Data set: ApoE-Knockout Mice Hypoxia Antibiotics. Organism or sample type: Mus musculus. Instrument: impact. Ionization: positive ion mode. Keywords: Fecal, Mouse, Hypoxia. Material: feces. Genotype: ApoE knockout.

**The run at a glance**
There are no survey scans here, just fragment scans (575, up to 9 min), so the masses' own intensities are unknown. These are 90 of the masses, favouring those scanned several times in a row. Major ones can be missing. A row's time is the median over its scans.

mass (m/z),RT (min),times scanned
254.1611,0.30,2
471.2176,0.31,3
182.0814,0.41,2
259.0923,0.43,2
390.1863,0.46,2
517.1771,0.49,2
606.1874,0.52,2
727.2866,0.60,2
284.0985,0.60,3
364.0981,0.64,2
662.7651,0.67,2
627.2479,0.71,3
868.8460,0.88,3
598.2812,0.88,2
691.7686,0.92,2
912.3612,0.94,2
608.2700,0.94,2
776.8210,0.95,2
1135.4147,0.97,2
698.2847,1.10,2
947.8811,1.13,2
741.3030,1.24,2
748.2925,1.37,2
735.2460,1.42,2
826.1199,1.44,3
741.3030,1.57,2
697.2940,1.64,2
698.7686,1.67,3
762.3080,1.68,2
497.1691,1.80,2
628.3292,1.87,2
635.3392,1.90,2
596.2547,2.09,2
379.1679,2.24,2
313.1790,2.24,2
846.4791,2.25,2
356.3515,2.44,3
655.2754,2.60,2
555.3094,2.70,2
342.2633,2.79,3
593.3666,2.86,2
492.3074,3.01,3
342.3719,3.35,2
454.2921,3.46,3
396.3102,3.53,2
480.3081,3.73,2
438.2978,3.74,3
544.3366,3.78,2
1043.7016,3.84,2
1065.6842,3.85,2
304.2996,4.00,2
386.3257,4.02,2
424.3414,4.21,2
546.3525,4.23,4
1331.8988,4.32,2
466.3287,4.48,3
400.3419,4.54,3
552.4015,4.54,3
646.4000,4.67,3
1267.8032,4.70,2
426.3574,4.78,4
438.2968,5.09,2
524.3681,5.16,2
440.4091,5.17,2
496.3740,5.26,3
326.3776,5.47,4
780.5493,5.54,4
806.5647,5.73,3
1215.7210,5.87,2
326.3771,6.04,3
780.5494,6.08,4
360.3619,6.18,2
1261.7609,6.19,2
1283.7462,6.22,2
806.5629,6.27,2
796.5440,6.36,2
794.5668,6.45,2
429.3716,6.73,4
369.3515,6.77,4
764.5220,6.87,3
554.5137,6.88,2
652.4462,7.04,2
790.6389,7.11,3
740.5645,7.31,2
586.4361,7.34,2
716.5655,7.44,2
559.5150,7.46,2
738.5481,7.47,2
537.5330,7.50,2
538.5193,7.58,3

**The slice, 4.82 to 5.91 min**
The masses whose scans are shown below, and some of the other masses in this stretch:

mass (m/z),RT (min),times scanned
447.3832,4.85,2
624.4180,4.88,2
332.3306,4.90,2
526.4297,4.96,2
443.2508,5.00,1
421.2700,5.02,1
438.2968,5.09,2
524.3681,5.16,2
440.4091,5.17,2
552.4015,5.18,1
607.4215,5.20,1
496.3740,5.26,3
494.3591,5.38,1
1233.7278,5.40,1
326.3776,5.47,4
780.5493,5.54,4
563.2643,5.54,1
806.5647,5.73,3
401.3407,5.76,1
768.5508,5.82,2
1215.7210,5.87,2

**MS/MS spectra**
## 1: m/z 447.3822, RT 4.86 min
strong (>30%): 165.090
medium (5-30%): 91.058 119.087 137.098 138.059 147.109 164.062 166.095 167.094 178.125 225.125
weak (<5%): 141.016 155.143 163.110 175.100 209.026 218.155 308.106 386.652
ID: Likely formula C29H50O3 ([M+H]+, ion C29H51O3+). Estimated probability 0.81.
Ranked candidates for C29H50O3 [M+H]+: Cc1c(C)c2c(c(C)c1O)CCC(C)(CCCC(C)CC(O)CC(C)CCCC(C)C)O2, p=0.13; 13-hydroxy-alpha-tocopherol, Cc1c(C)c2c(c(C)c1O)CCC(C)(CCCC(C)CCCC(C)CCCC(C)CO)O2, p=0.08; Cc1c(C)c2c(c(C)c1O)CCC(C)(CCCC(C)CCCC(C)CCC(O)C(C)C)O2, p=0.04; Cc1c(C)c2c(c(C)c1O)CCC(C)(CCCCCCCCCCCCCCCCO)O2, p=0.04; Cc1c(C)c2c(c(C)c1O)CCC(C)(COCCC(C)CCCC(C)CCCC(C)C)O2, p=0.03; something else, p=0.68
Peak assignments: 155.143 = C10H19O+; 165.090 = C10H13O2+

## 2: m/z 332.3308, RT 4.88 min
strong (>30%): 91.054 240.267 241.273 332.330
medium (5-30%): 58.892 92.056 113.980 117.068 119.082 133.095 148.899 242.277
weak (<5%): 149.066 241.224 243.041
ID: [M]+ of C23H42N; probably Benzyl-dimethyl-tetradecylammonium, CCCCCCCCCCCCCC[N+](C)(C)Cc1ccccc1 or a near isomer. Estimated probability 0.90. Likely class: Benzene and substituted derivatives. A better scan would help confirm this.
Peak assignments: 91.054 = C7H7+; 240.267 = C16H34N+ loss of C7H8; 332.330 = C23H42N+ precursor

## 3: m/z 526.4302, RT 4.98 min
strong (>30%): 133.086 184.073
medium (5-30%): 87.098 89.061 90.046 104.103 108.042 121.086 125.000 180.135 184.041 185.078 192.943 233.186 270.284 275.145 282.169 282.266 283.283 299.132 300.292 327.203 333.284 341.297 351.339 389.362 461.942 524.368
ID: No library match. No formula scored well. Low-mass fragments fit 133.086 C6H13O3+, 121.086 C5H13O3+.

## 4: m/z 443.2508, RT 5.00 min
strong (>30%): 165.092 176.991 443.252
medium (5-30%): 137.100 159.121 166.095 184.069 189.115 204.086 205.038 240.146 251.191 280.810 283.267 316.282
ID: Tentative composition C21H41NaO6P+. A better scan would help confirm this.

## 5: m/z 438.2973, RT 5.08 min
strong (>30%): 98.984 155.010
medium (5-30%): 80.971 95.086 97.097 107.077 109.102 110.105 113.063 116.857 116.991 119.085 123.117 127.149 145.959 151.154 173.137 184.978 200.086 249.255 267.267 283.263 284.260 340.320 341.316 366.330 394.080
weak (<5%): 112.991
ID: Likely formula C21H44NO6P ([M+H]+, ion C21H45NO6P+). A better scan would help confirm this. Estimated probability 0.75.
Peak assignments: 95.086 = C7H11+; 98.984 = H4O4P+; 109.102 = C8H13+; 119.085 = C9H11+; 123.117 = C9H15+; 127.149 = C9H19+; 155.010 = C3H8O5P+; 267.267 = C18H35O+; 283.263 = C18H35O2+; 340.320 = C21H42NO2+ loss of H3PO4

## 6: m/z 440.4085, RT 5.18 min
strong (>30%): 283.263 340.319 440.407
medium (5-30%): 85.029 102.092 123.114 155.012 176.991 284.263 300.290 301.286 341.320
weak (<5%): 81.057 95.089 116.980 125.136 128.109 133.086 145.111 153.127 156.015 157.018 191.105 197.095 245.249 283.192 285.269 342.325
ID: Tentative composition C27H54NO3+. A better scan would help confirm this. Estimated probability 0.88.
Peak assignments: 102.092 = C5H12NO+; 283.263 = C18H35O2+; 300.290 = C18H38NO2+; 340.319 = C21H42NO2+; 440.407 = C27H54NO3+ precursor

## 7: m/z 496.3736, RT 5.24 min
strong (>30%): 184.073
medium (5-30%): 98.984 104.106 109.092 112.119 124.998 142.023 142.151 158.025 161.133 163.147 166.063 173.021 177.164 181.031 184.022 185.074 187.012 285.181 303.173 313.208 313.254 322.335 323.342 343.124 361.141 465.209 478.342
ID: The ion is C25H55NO6P+. Estimated probability 0.94. Likely class: Glycerophospholipids. A better scan would help confirm this.
Ranked candidates for C25H54NO6P [M+H]+: 1-O-Hexadecyl-2-O-methyl-rac-glycero-3-phosphocholine, CCCCCCCCCCCCCCCCOCC(COP(=O)([O-])OCC[N+](C)(C)C)OC, p=0.18; 1-O-hexadecyl-2-C-methyl-3-phosphatidylcholine, CCCCCCCCCCCCCCCCOCC(C)(O)COP(=O)([O-])OCC[N+](C)(C)C, p=0.04; something else, p=0.78
Peak assignments: 98.984 = H4O4P+; 104.106 = C5H14NO+; 163.147 = C12H19+; 166.063 = C5H13NO3P+; 173.021 = C3H10O6P+; 177.164 = C13H21+; 184.073 = C5H15NO4P+; 285.181 = C12H30O5P+

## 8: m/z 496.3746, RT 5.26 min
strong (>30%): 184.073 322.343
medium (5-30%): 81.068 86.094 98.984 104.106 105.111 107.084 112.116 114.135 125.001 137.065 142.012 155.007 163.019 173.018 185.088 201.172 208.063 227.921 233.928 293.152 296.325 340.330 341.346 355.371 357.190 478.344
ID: Likely formula C25H54NO6P ([M+H]+, ion C25H55NO6P+). Estimated probability 0.71.
Ranked candidates for C25H54NO6P [M+H]+: 1-O-hexadecyl-2-C-methyl-3-phosphatidylcholine, CCCCCCCCCCCCCCCCOCC(C)(O)COP(=O)([O-])OCC[N+](C)(C)C, p=0.16; 1-O-Hexadecyl-2-O-methyl-rac-glycero-3-phosphocholine, CCCCCCCCCCCCCCCCOCC(COP(=O)([O-])OCC[N+](C)(C)C)OC, p=0.04; something else, p=0.80
Peak assignments: 98.984 = H4O4P+; 104.106 = C5H14NO+; 184.073 = C5H15NO4P+

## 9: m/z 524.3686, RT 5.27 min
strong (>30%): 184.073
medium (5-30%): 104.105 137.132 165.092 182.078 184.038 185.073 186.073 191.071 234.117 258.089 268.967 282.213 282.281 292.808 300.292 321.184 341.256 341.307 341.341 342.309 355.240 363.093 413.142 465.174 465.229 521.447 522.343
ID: Tentative composition C26H55NO7P+. Estimated probability 0.76. Likely class: Glycerophospholipids.
Peak assignments: 137.132 = C10H17+; 184.073 = C5H15NO4P+; 191.071 = C11H11O3+; 258.089 = C11H17NO4P+; 341.307 = C24H39N+•; 341.341 = C22H45O2+

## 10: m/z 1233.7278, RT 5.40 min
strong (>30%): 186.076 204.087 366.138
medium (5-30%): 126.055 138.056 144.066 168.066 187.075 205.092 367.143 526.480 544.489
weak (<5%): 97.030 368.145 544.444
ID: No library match. No formula scored well. Low-mass fragments fit 168.066 C8H10NO3+, 144.066 C6H10NO3+, 126.055 C6H8NO2+.

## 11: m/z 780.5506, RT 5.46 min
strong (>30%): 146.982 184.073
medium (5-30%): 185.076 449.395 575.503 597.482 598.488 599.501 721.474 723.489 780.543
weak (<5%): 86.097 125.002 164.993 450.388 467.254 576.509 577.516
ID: Tentative composition C42H80NNaO8P+. Estimated probability 0.62. Likely class: Glycerophospholipids.
Peak assignments: 146.982 = C2H5NaO4P+; 449.395 = C27H54NaO3+; 575.503 = C37H67O4+; 721.474 = C39H71NaO8P+ loss of C3H9N; 780.543 = C42H80NNaO8P+ precursor

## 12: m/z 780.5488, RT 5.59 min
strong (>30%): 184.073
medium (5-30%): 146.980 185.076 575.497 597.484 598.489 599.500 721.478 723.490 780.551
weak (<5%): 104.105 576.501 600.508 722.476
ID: Tentative composition C42H80NNaO8P+. Estimated probability 0.62. Likely class: Glycerophospholipids.
Peak assignments: 575.497 = C35H68NaO4+; 721.478 = C39H71NaO8P+ loss of C3H9N; 723.490 = C39H73NaO8P+ loss of C3H7N; 780.551 = C42H80NNaO8P+ precursor

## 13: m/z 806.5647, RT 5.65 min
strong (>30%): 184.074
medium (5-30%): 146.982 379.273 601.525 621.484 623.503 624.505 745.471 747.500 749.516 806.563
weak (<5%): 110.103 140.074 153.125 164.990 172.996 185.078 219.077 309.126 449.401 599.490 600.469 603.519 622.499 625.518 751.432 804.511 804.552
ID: Likely formula C46H80NO8P ([M+H]+, ion C46H81NO8P+). Estimated probability 0.76. Likely class: Glycerophospholipids.
Peak assignments: 184.074 = C5H15NO4P+; 806.563 = C46H81NO8P+ precursor

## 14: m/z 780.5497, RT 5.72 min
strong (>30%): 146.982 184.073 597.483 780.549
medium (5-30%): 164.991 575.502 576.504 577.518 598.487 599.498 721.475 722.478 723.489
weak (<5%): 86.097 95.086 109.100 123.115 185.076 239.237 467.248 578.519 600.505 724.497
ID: A weak lead: PC 34:2, C42H80NO8P, [M+Na]+. Estimated probability 0.59.
Peak assignments: 95.086 = C7H11+; 109.100 = C8H13+; 146.982 = C2H5NaO4P+; 164.991 = C2H7NaO5P+; 599.498 = C37H68NaO4+; 600.505 = C33H72NNaO4P+; 721.475 = C39H71NaO8P+ loss of C3H9N; 723.489 = C39H73NaO8P+ loss of C3H7N; 780.549 = C42H80NNaO8P+ precursor

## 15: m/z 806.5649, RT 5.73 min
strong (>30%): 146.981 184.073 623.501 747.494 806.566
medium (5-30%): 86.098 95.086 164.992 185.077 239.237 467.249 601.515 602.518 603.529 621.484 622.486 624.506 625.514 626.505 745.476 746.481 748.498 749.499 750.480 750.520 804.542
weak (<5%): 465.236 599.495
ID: Tentative composition C44H82NNaO8P+. Estimated probability 0.74.
Peak assignments: 95.086 = C7H11+; 146.981 = C2H5NaO4P+; 164.992 = C2H7NaO5P+; 239.237 = C16H31O+; 465.236 = C23H39NaO6P+; 603.529 = C37H72NaO4+; 624.506 = C35H72NNaO4P+; 747.494 = C41H73NaO8P+ loss of C3H9N; 806.566 = C44H82NNaO8P+ precursor

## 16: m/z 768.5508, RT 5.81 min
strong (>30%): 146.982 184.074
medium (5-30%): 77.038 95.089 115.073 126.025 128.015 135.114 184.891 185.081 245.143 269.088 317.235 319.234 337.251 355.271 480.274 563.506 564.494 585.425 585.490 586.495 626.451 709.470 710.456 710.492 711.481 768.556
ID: Tentative composition C43H79NO8P+.

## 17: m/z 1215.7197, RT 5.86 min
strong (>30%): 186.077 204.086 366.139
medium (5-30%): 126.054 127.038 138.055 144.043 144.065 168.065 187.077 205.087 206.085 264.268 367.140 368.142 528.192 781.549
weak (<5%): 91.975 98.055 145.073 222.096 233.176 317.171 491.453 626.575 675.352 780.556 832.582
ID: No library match. No formula scored well. Low-mass fragments fit 168.065 C8H10NO3+, 144.065 C6H10NO3+, 138.055 C7H8NO2+.

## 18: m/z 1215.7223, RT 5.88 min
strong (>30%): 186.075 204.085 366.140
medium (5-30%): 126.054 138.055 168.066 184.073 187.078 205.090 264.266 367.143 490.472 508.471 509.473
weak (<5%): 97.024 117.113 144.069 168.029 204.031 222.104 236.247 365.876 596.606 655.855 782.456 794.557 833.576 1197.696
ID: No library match. No formula scored well. Low-mass fragments fit 168.066 C8H10NO3+, 138.055 C7H8NO2+.

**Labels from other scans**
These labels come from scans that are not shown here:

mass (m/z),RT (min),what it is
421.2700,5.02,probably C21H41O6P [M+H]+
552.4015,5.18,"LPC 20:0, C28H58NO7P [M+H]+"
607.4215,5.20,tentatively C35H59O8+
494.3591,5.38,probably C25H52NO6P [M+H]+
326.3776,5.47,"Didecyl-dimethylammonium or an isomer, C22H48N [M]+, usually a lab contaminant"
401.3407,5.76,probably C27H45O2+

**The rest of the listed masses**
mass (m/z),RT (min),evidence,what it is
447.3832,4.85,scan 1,probably C29H50O3 [M+H]+
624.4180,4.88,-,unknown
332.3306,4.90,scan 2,"likely Benzyl-dimethyl-tetradecylammonium or an isomer, C23H42N [M]+, usually a lab contaminant"
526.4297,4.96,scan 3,unknown
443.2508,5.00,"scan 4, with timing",probably [M+Na]+ of the molecule that gives 421.2700 (C21H41O6P)
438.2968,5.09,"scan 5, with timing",probably [M+NH4]+ of the molecule that gives 421.2700 (C21H41O6P)
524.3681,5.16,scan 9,tentatively C26H55NO7P+
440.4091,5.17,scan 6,tentatively C27H54NO3+
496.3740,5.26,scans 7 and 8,probably C25H54NO6P [M+H]+
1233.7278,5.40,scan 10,unknown
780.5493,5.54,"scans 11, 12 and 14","tentatively PC 34:2, C42H80NO8P [M+Na]+"
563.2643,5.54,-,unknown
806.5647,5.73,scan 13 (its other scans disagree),probably C46H80NO8P [M+H]+
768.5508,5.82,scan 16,tentatively C43H79NO8P+
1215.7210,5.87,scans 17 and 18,unknown

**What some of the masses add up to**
- At 5.02 min, 3 masses probably come from one molecule, C21H41O6P: 421.2700 [M+H]+, 443.2508 [M+Na]+ and 438.2968 [M+NH4]+.